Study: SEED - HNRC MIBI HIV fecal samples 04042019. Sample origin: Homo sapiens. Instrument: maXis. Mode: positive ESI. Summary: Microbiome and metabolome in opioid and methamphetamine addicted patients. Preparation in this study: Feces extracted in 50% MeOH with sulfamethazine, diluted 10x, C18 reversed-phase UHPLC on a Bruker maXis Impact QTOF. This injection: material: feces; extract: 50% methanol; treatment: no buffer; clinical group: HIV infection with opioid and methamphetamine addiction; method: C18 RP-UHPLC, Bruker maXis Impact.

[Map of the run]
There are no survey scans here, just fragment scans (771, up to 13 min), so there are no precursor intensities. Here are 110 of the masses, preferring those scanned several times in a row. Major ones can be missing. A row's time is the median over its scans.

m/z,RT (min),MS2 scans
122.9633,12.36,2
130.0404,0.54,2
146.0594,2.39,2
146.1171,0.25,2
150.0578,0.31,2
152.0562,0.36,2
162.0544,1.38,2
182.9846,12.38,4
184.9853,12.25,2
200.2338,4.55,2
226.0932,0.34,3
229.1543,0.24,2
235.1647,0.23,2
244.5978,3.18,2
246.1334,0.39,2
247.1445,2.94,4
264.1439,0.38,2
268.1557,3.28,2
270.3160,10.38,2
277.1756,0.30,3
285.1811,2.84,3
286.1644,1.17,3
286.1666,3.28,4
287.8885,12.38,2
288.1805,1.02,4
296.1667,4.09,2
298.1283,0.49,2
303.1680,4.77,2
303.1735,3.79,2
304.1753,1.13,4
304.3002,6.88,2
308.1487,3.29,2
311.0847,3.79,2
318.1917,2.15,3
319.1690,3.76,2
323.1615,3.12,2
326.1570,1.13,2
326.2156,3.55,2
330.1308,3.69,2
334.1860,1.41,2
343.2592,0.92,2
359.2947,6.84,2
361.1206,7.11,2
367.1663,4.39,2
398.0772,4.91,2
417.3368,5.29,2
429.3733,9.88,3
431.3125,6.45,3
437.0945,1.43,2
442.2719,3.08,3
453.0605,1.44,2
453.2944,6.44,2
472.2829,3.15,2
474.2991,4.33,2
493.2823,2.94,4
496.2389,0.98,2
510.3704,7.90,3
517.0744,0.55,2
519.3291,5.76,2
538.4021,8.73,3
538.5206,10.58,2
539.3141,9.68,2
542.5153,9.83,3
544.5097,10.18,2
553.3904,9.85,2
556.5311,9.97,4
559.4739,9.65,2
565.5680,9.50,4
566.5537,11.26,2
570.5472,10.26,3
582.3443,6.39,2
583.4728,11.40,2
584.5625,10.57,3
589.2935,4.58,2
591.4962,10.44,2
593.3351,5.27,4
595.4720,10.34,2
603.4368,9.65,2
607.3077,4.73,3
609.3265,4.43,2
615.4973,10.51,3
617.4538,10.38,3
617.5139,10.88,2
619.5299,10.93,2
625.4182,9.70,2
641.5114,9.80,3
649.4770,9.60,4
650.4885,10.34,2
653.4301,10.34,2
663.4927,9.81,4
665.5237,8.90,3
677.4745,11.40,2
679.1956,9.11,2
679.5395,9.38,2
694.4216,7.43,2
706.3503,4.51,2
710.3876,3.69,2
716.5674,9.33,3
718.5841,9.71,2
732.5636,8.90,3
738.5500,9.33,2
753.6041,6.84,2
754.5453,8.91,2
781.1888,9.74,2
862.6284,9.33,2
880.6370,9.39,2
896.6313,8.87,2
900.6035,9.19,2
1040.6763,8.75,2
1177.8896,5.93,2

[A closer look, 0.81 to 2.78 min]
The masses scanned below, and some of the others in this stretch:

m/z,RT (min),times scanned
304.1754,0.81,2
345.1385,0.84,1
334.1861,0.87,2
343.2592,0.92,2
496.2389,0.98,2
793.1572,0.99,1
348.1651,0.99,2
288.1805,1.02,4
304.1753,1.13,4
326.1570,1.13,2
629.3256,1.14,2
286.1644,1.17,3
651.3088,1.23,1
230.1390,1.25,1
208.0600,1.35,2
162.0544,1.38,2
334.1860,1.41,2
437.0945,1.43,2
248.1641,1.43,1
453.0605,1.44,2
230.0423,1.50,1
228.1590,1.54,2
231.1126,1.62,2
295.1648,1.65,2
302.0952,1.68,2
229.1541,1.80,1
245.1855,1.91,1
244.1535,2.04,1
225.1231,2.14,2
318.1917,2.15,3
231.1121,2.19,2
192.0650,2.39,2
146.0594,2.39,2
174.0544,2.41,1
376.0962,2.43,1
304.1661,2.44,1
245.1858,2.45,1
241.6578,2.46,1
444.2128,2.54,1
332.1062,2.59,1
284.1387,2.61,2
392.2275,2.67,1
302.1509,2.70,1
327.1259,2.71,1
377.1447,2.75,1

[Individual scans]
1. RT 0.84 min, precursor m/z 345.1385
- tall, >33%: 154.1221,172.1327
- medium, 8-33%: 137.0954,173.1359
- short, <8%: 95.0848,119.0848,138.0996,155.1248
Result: Formula candidates: C17H21N4O2S+ 0.61. The first would be C17H20N4O2S as [M+H]+. If C17H21N4O2S+: fragment formulas: 154.1221 C9H16NO+, 137.0954 C9H13O+. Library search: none.

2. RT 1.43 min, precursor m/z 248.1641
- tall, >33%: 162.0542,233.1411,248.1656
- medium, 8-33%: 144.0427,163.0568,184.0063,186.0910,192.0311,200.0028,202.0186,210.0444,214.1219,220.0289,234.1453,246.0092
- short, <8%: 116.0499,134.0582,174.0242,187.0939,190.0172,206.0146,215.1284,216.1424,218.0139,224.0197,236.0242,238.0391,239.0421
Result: Ion formula probably C15H22NO2+. Estimated probability 0.79.
Fragment ions: m/z 116.0499 C8H6N+ loss of C7H16O2; m/z 162.0542 C9H8NO2+ loss of C6H14; m/z 186.0910 C12H12NO+; m/z 214.1219 C14H16NO+; m/z 248.1656 C15H22NO2+ precursor

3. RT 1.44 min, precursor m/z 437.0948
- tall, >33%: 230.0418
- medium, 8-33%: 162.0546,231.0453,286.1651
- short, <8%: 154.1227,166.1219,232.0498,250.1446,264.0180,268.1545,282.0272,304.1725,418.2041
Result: Ion formula probably C20H18N2NaO8+. Estimated probability 0.87.
Fragment ions: m/z 162.0546 C9H8NO2+; m/z 230.0418 C10H9NNaO4+

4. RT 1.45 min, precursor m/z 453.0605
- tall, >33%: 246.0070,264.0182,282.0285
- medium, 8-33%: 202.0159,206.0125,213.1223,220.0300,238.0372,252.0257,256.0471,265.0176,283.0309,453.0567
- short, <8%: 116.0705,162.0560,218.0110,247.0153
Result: By mass alone: 116.0705 C5H10NO2+. Formula candidates: C18H17N2O10S+ 0.18. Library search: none.

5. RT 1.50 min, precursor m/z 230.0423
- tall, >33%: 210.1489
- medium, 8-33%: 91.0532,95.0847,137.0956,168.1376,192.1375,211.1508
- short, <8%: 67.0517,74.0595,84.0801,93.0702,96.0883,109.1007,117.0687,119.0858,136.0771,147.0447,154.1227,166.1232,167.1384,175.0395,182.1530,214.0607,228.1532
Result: Ion formula probably C10H9NNaO4+. Another ion of the same compound would help confirm this. Some main peaks are unassigned, so the spectrum may be mixed.

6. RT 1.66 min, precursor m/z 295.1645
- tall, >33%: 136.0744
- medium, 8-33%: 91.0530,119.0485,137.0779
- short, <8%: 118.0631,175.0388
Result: [M+H]+ of C15H22N2O4: H-Tyr-Leu-OH, CC(C)CC(NC(=O)C(N)Cc1ccc(O)cc1)C(=O)O, or an isomer much like it. Estimated probability 0.95.
Fragment ions: m/z 91.0530 C7H7+; m/z 119.0485 C8H7O+ loss of C7H16N2O3; m/z 136.0744 C8H10NO+ loss of C7H13NO3
Candidates for C15H22N2O4 [M+H]+, with the chance of each: H-Tyr-Leu-OH, CC(C)CC(NC(=O)C(N)Cc1ccc(O)cc1)C(=O)O, p=0.41; H-Tyr-Ile-OH, CCC(C)C(NC(=O)C(N)Cc1ccc(O)cc1)C(=O)O, p=0.09; not listed, p=0.50

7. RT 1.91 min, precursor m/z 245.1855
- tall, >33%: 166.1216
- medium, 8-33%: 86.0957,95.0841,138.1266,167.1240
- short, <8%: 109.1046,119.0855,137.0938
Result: Likely formula C12H24N2O3 ([M+H]+, ion C12H25N2O3+). Estimated probability 0.70.
Fragment ions: m/z 86.0957 C5H12N+ loss of C7H13NO3; m/z 95.0841 C7H11+ loss of C5H14N2O3; m/z 119.0855 C9H11+; m/z 138.1266 C9H16N+ loss of C3H9NO3; m/z 166.1216 C10H16NO+

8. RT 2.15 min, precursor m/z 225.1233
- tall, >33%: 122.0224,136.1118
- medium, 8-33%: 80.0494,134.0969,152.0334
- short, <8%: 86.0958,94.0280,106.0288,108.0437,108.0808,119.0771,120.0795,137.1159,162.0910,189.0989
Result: Likely formula C11H16N2O3 ([M+H]+, ion C11H17N2O3+). Estimated probability 0.82.
Fragment ions: m/z 80.0494 C5H6N+ loss of C6H11NO3; m/z 86.0958 C5H12N+ loss of C6H5NO3; m/z 94.0280 C5H4NO+ loss of C6H13NO2; m/z 106.0288 C6H4NO+ loss of C5H13NO2; m/z 108.0437 C6H6NO+ loss of C5H11NO2; m/z 108.0808 C7H10N+ loss of C4H7NO3; m/z 120.0795 C8H10N+ loss of C3H7NO3; m/z 122.0224 C6H4NO2+ loss of C5H13NO; m/z 134.0969 C9H12N+ loss of C2H5NO3; m/z 136.1118 C9H14N+ loss of C2H3NO3; m/z 152.0334 C7H6NO3+ loss of C4H11N; m/z 162.0910 C10H12NO+ loss of CH5NO2
Candidates for C11H16N2O3 [M+H]+, with the chance of each: NCCCCCn1c(C=O)ccc1C(=O)O (in silico), p=0.17; not listed, p=0.83

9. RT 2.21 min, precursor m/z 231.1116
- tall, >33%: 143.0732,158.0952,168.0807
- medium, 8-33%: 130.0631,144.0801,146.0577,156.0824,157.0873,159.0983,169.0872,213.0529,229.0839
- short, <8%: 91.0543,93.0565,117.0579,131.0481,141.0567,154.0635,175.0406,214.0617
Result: [M+H]+ of C13H14N2O2. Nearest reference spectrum Tetrahydroharman-3-carboxylic acid, CC1NC(C(=O)O)Cc2c1[nH]c1ccccc21; the fit is partial, so an isomer is as likely.
Fragment ions: m/z 144.0801 C10H10N+ loss of C3H5NO2; m/z 154.0635 C11H8N+ loss of C2H7NO2; m/z 158.0952 C11H12N+ loss of C2H3NO2; m/z 168.0807 C12H10N+ loss of CH5NO2

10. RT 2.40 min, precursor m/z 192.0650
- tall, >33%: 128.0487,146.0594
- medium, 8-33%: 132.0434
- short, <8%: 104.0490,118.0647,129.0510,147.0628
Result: (2-oxo-2,3-dihydro-1H-indol-3-yl)acetic acid, C10H9NO3, [M+H]+, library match (level 2). SMILES O=C(O)CC1C(O)=Nc2ccccc21.
Fragment ions: m/z 104.0490 C7H6N+ loss of C3H4O3; m/z 118.0647 C8H8N+ loss of C2H2O3; m/z 128.0487 C9H6N+ loss of CH2O2 + H2O; m/z 132.0434 C8H6NO+ (*C1C(O)=Nc2ccccc21); m/z 146.0594 C9H8NO+ loss of CH2O2

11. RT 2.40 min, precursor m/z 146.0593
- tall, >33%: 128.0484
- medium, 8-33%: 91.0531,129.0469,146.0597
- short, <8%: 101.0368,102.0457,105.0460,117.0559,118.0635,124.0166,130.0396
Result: The ion is C9H8NO+. Estimated probability 1.00.
Fragment ions: m/z 91.0531 C7H7+ loss of C2HNO; m/z 128.0484 C9H6N+ loss of H2O; m/z 146.0597 C9H8NO+ precursor

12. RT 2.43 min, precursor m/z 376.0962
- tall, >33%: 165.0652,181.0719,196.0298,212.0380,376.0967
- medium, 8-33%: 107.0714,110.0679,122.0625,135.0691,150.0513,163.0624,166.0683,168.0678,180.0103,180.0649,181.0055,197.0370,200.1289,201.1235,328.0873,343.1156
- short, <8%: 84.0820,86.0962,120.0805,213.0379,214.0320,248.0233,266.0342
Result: Likely formula C17H17N3O5S ([M+H]+, ion C17H18N3O5S+). Estimated probability 0.92. Likely class: Benzimidazoles.
Fragment ions: m/z 84.0820 C5H10N+; m/z 86.0962 C5H12N+; m/z 107.0714 C4H11O3+; m/z 120.0805 C8H10N+; m/z 150.0513 C3H8N3O4+; m/z 165.0652 C8H9N2O2+; m/z 180.0103 C8H6NO2S+ loss of C9H12N2O3; m/z 180.0649 C9H10NO3+ loss of C8H8N2O2S; m/z 181.0055 C7H5N2O2S+ loss of C10H13NO3; m/z 212.0380 C9H10NO3S+ loss of C8H8N2O2; m/z 214.0320 C12H8NOS+ loss of C5H10N2O4; m/z 376.0967 C17H18N3O5S+ precursor

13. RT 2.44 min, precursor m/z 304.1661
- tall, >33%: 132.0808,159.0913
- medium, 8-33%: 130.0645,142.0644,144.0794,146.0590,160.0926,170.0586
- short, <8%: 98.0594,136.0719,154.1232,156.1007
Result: [M+H]+ of C16H21N3O3; probably tryptophylvaline, CC(C)C(NC(=O)C(N)Cc1c[nH]c2ccccc12)C(=O)O or a near isomer. Estimated probability 0.71. Likely class: Carboxylic acids and derivatives.
Fragment ions: m/z 98.0594 C5H8NO+; m/z 130.0645 C9H8N+ loss of C7H14N2O3; m/z 132.0808 C9H10N+ loss of C7H12N2O3; m/z 136.0719 C3H10N3O3+ loss of C13H12; m/z 142.0644 C10H8N+ loss of C6H14N2O3; m/z 144.0794 C10H10N+ loss of C6H12N2O3; m/z 146.0590 C9H8NO+ loss of C7H14N2O2; m/z 154.1232 C9H16NO+ loss of C7H6N2O2; m/z 156.1007 C8H14NO2+ loss of C8H8N2O; m/z 159.0913 C10H11N2+ loss of C6H11NO3; m/z 170.0586 C11H8NO+ loss of C5H14N2O2

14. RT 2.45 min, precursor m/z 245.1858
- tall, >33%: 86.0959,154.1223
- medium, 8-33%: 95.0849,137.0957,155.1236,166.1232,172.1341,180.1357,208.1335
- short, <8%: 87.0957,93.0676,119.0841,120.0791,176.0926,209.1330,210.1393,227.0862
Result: Ion formula probably C12H25N2O3+. Estimated probability 0.60.
Fragment ions: m/z 86.0959 C5H12N+ loss of C7H13NO3; m/z 95.0849 C7H11+ loss of C5H14N2O3; m/z 119.0841 C9H11+; m/z 137.0957 C9H13O+; m/z 154.1223 C9H16NO+ loss of C3H9NO2; m/z 166.1232 C10H16NO+; m/z 172.1341 C9H18NO2+ loss of C3H7NO

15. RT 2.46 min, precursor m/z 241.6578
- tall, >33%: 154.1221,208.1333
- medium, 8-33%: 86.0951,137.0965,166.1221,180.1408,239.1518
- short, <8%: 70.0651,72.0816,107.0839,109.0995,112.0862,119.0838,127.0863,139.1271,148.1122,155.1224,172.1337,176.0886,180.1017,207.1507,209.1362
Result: No confident formula. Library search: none.

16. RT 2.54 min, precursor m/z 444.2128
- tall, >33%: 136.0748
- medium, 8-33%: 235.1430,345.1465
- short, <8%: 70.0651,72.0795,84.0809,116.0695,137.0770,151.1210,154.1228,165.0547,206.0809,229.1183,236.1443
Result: [M+H]+ of C23H29N3O6; a weak lead is Val-Tyr-Tyr, CC(C)C(N)C(=O)NC(Cc1ccc(O)cc1)C(=O)NC(Cc1ccc(O)cc1)C(=O)O or something close to it. Estimated probability 0.52.
Fragment ions: m/z 70.0651 C4H8N+; m/z 72.0795 C4H10N+; m/z 84.0809 C5H10N+; m/z 116.0695 C5H10NO2+; m/z 136.0748 C8H10NO+; m/z 151.1210 C9H15N2+; m/z 154.1228 C9H16NO+; m/z 165.0547 C9H9O3+; m/z 206.0809 C11H12NO3+; m/z 229.1183 C10H17N2O4+; m/z 235.1430 C13H19N2O2+

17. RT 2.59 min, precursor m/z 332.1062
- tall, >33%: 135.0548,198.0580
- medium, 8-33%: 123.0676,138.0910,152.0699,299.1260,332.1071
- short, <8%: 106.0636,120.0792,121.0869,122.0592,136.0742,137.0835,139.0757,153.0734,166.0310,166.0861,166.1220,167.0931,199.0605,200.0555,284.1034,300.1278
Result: Likely formula C16H17N3O3S ([M+H]+, ion C16H18N3O3S+). Estimated probability 0.98. Likely class: Benzimidazoles.
Fragment ions: m/z 135.0548 C7H7N2O+ loss of C9H11NO2S; m/z 136.0742 C8H10NO+ loss of C8H8N2O2S; m/z 138.0910 C8H12NO+ loss of C8H6N2O2S; m/z 139.0757 C8H11O2+ loss of C8H7N3OS; m/z 152.0699 C8H10NO2+ loss of C8H8N2OS; m/z 166.0861 C9H12NO2+ loss of C7H6N2OS; m/z 198.0580 C9H12NO2S+ loss of C7H6N2O; m/z 284.1034 C15H14N3O3+ loss of CH4S; m/z 332.1071 C16H18N3O3S+ precursor
Candidates for C16H17N3O3S [M+H]+, with the chance of each: COc1c(CO)cnc(CSc2nc3ccc(O)cc3[nH]2)c1C (in silico), p=0.15; COc1c(C)cnc(CSc2nc3ccc(O)cc3[nH]2)c1OC, p=0.08; not listed, p=0.77

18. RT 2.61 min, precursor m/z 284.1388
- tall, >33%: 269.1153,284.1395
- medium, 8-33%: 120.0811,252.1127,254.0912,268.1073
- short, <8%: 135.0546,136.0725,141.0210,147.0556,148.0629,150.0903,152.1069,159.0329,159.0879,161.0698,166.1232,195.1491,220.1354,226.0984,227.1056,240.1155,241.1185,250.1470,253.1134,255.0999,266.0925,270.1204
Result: Likely formula C16H17N3O2 ([M+H]+, ion C16H18N3O2+). Estimated probability 0.95.
Fragment ions: m/z 120.0811 C8H10N+ loss of C8H8N2O2; m/z 135.0546 C7H7N2O+ loss of C9H11NO; m/z 147.0556 C8H7N2O+ loss of C8H11NO; m/z 150.0903 C9H12NO+ loss of C7H6N2O; m/z 152.1069 C9H14NO+ loss of C7H4N2O; m/z 161.0698 C9H9N2O+ loss of C7H9NO; m/z 227.1056 C15H15O2+ loss of CH3N3; m/z 252.1127 C15H14N3O+ loss of CH4O; m/z 254.0912 C14H12N3O2+ loss of C2H6; m/z 268.1073 C15H14N3O2+ loss of CH4; m/z 284.1395 C16H18N3O2+ precursor
Candidates for C16H17N3O2 [M+H]+, with the chance of each: COc1c(C)cnc(Cc2nc3ccc(O)cc3[nH]2)c1C (in silico), p=0.20; COc1ccc2nc(Cc3[nH]cc(C)c(=O)c3C)[nH]c2c1, p=0.06; not listed, p=0.74

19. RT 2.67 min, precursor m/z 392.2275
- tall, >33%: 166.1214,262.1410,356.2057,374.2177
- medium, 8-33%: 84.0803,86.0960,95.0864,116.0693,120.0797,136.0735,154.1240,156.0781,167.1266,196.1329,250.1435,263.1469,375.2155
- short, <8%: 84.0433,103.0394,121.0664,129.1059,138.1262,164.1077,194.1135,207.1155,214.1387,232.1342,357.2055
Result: Formula only (level 4): C18H33NO8, [M+H]+.
Fragment ions: m/z 84.0433 C4H6NO+; m/z 84.0803 C5H10N+; m/z 86.0960 C5H12N+; m/z 95.0864 C7H11+; m/z 103.0394 C4H7O3+; m/z 116.0693 C5H10NO2+; m/z 120.0797 C8H10N+; m/z 138.1262 C9H16N+; m/z 164.1077 C10H14NO+; m/z 166.1214 C10H16NO+; m/z 196.1329 C11H18NO2+ loss of C7H16O6; m/z 207.1155 C16H15+; m/z 262.1410 C15H20NO3+; m/z 356.2057 C18H30NO6+ loss of 2 H2O; m/z 374.2177 C18H32NO7+ loss of H2O

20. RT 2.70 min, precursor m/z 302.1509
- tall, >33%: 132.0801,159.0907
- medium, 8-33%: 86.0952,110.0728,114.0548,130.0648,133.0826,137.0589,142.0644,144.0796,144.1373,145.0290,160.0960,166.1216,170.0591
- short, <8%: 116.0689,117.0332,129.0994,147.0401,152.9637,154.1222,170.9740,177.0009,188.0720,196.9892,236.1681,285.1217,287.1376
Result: [M+H]+ of C16H19N3O3; probably trp-pro, NC(Cc1c[nH]c2ccccc12)C(=O)N1CCCC1C(=O)O or a near isomer. Estimated probability 0.80. Likely class: Carboxylic acids and derivatives.
Fragment ions: m/z 86.0952 C5H12N+; m/z 114.0548 C5H8NO2+ loss of C11H12N2O; m/z 116.0689 C5H10NO2+ loss of C11H10N2O; m/z 117.0332 C8H5O+ loss of C8H15N3O2; m/z 130.0648 C9H8N+ loss of C7H12N2O3; m/z 132.0801 C9H10N+ loss of C7H10N2O3; m/z 137.0589 C8H9O2+ loss of C8H11N3O; m/z 142.0644 C10H8N+ loss of C6H12N2O3; m/z 144.0796 C10H10N+ loss of C6H10N2O3; m/z 145.0290 C9H5O2+ loss of C7H15N3O; m/z 154.1222 C9H16NO+ loss of C7H4N2O2; m/z 159.0907 C10H11N2+ loss of C6H9NO3; m/z 166.1216 C10H16NO+ loss of C6H4N2O2; m/z 170.0591 C11H8NO+ loss of C5H12N2O2; m/z 285.1217 C16H17N2O3+ loss of NH3

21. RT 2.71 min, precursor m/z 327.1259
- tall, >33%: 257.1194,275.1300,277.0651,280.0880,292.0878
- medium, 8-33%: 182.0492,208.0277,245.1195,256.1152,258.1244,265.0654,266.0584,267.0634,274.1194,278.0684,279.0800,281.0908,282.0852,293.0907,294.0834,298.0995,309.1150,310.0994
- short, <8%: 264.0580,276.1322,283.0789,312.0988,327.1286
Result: Likely formula C19H19ClN2O ([M+H]+, ion C19H20ClN2O+). Estimated probability 0.94. Likely class: Benzazepines.
Fragment ions: m/z 264.0580 C17H11ClN+; m/z 280.0880 C18H15ClN+ loss of CH5NO; m/z 292.0878 C19H15ClN+ loss of H2O + NH3; m/z 298.0995 C18H17ClNO+ loss of CH3N; m/z 309.1150 C19H18ClN2+ loss of H2O; m/z 310.0994 C19H17ClNO+ loss of NH3; m/z 327.1286 C19H20ClN2O+ precursor
Candidates for C19H19ClN2O [M+H]+, with the chance of each: OC1Cc2cccnc2C(=C2CCNCC2)c2ccc(Cl)cc21, p=0.18; OC1Cc2cc(Cl)ccc2C(=C2CCNCC2)c2ncccc21, p=0.15; not listed, p=0.67

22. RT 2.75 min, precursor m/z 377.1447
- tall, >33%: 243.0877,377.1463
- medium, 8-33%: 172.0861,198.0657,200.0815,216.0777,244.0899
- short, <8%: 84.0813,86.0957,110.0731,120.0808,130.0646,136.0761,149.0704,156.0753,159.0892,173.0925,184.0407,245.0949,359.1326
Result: [M+H]+ of C17H20N4O6: Riboflavin, Cc1cc2nc3c(=O)[nH]c(=O)nc-3n(CC(O)C(O)C(O)CO)c2cc1C. Estimated probability 0.92.
Fragment ions: m/z 136.0761 C8H10NO+; m/z 172.0861 C10H10N3+; m/z 198.0657 C11H8N3O+ loss of C6H13NO5; m/z 200.0815 C11H10N3O+ loss of C6H11NO5; m/z 359.1326 C17H19N4O5+ loss of H2O; m/z 377.1463 C17H21N4O6+ precursor
Candidates for C17H20N4O6 [M+H]+, with the chance of each: Riboflavin, Cc1cc2nc3c(=O)[nH]c(=O)nc-3n(CC(O)C(O)C(O)CO)c2cc1C, p=0.92; not listed, p=0.08

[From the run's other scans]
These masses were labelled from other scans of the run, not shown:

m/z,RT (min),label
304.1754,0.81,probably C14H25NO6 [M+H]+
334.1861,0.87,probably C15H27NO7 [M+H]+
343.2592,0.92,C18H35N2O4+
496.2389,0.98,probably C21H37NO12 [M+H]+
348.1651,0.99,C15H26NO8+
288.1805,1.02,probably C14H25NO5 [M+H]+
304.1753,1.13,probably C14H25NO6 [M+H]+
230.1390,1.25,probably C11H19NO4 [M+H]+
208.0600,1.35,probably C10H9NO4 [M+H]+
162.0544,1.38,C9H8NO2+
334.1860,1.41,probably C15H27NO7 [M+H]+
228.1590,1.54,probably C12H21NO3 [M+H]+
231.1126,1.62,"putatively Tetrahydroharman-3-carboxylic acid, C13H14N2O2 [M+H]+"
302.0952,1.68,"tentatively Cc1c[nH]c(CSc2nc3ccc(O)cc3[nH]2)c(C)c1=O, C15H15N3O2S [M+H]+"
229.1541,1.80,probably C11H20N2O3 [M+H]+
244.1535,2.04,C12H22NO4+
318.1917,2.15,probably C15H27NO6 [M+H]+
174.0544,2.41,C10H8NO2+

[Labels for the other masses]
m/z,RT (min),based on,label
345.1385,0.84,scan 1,unassigned
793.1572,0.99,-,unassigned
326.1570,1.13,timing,probably [M+Na]+ of the molecule that gives 304.1753 (C14H25NO6)
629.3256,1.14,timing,probably [2M+Na]+ of the molecule that gives 304.1753 (C14H25NO6)
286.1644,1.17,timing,probably [M+H-H2O]+ of the molecule that gives 304.1753 (C14H25NO6)
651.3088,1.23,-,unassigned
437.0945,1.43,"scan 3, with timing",probably [2M+Na]+ of the molecule that gives 208.0600 (C10H9NO4)
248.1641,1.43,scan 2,tentatively C15H22NO2+
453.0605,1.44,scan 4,unassigned
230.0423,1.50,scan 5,tentatively C10H9NNaO4+ (the spectrum may be mixed)
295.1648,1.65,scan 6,"H-Tyr-Leu-OH or an isomer, C15H22N2O4 [M+H]+"
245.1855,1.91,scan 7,probably C12H24N2O3 [M+H]+
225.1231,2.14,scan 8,probably C11H16N2O3 [M+H]+
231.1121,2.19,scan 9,"tentatively Tetrahydroharman-3-carboxylic acid or an isomer, C13H14N2O2 [M+H]+"
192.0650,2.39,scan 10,"putatively (2-oxo-2,3-dihydro-1H-indol-3-yl)acetic acid, C10H9NO3 [M+H]+"
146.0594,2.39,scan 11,C9H8NO+
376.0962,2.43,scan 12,probably C17H17N3O5S [M+H]+
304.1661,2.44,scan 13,"likely tryptophylvaline or an isomer, C16H21N3O3 [M+H]+"
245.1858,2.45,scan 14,tentatively C12H25N2O3+
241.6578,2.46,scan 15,unassigned
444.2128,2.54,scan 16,"tentatively Val-Tyr-Tyr or an isomer, C23H29N3O6 [M+H]+"
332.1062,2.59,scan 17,probably C16H17N3O3S [M+H]+
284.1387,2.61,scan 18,probably C16H17N3O2 [M+H]+
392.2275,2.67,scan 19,probably C18H33NO8 [M+H]+
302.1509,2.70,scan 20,"likely trp-pro or an isomer, C16H19N3O3 [M+H]+"
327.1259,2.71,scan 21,probably C19H19ClN2O [M+H]+
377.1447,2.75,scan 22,"Riboflavin, C17H20N4O6 [M+H]+"

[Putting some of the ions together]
- At 1.13 min, 4 masses probably come from one molecule, C14H25NO6: 304.1753 [M+H]+, 326.1570 [M+Na]+, 286.1644 [M+H-H2O]+ and 629.3256 [2M+Na]+.
- At 1.35 min, 2 masses probably come from one molecule, C10H9NO4: 208.0600 [M+H]+ and 437.0945 [2M+Na]+.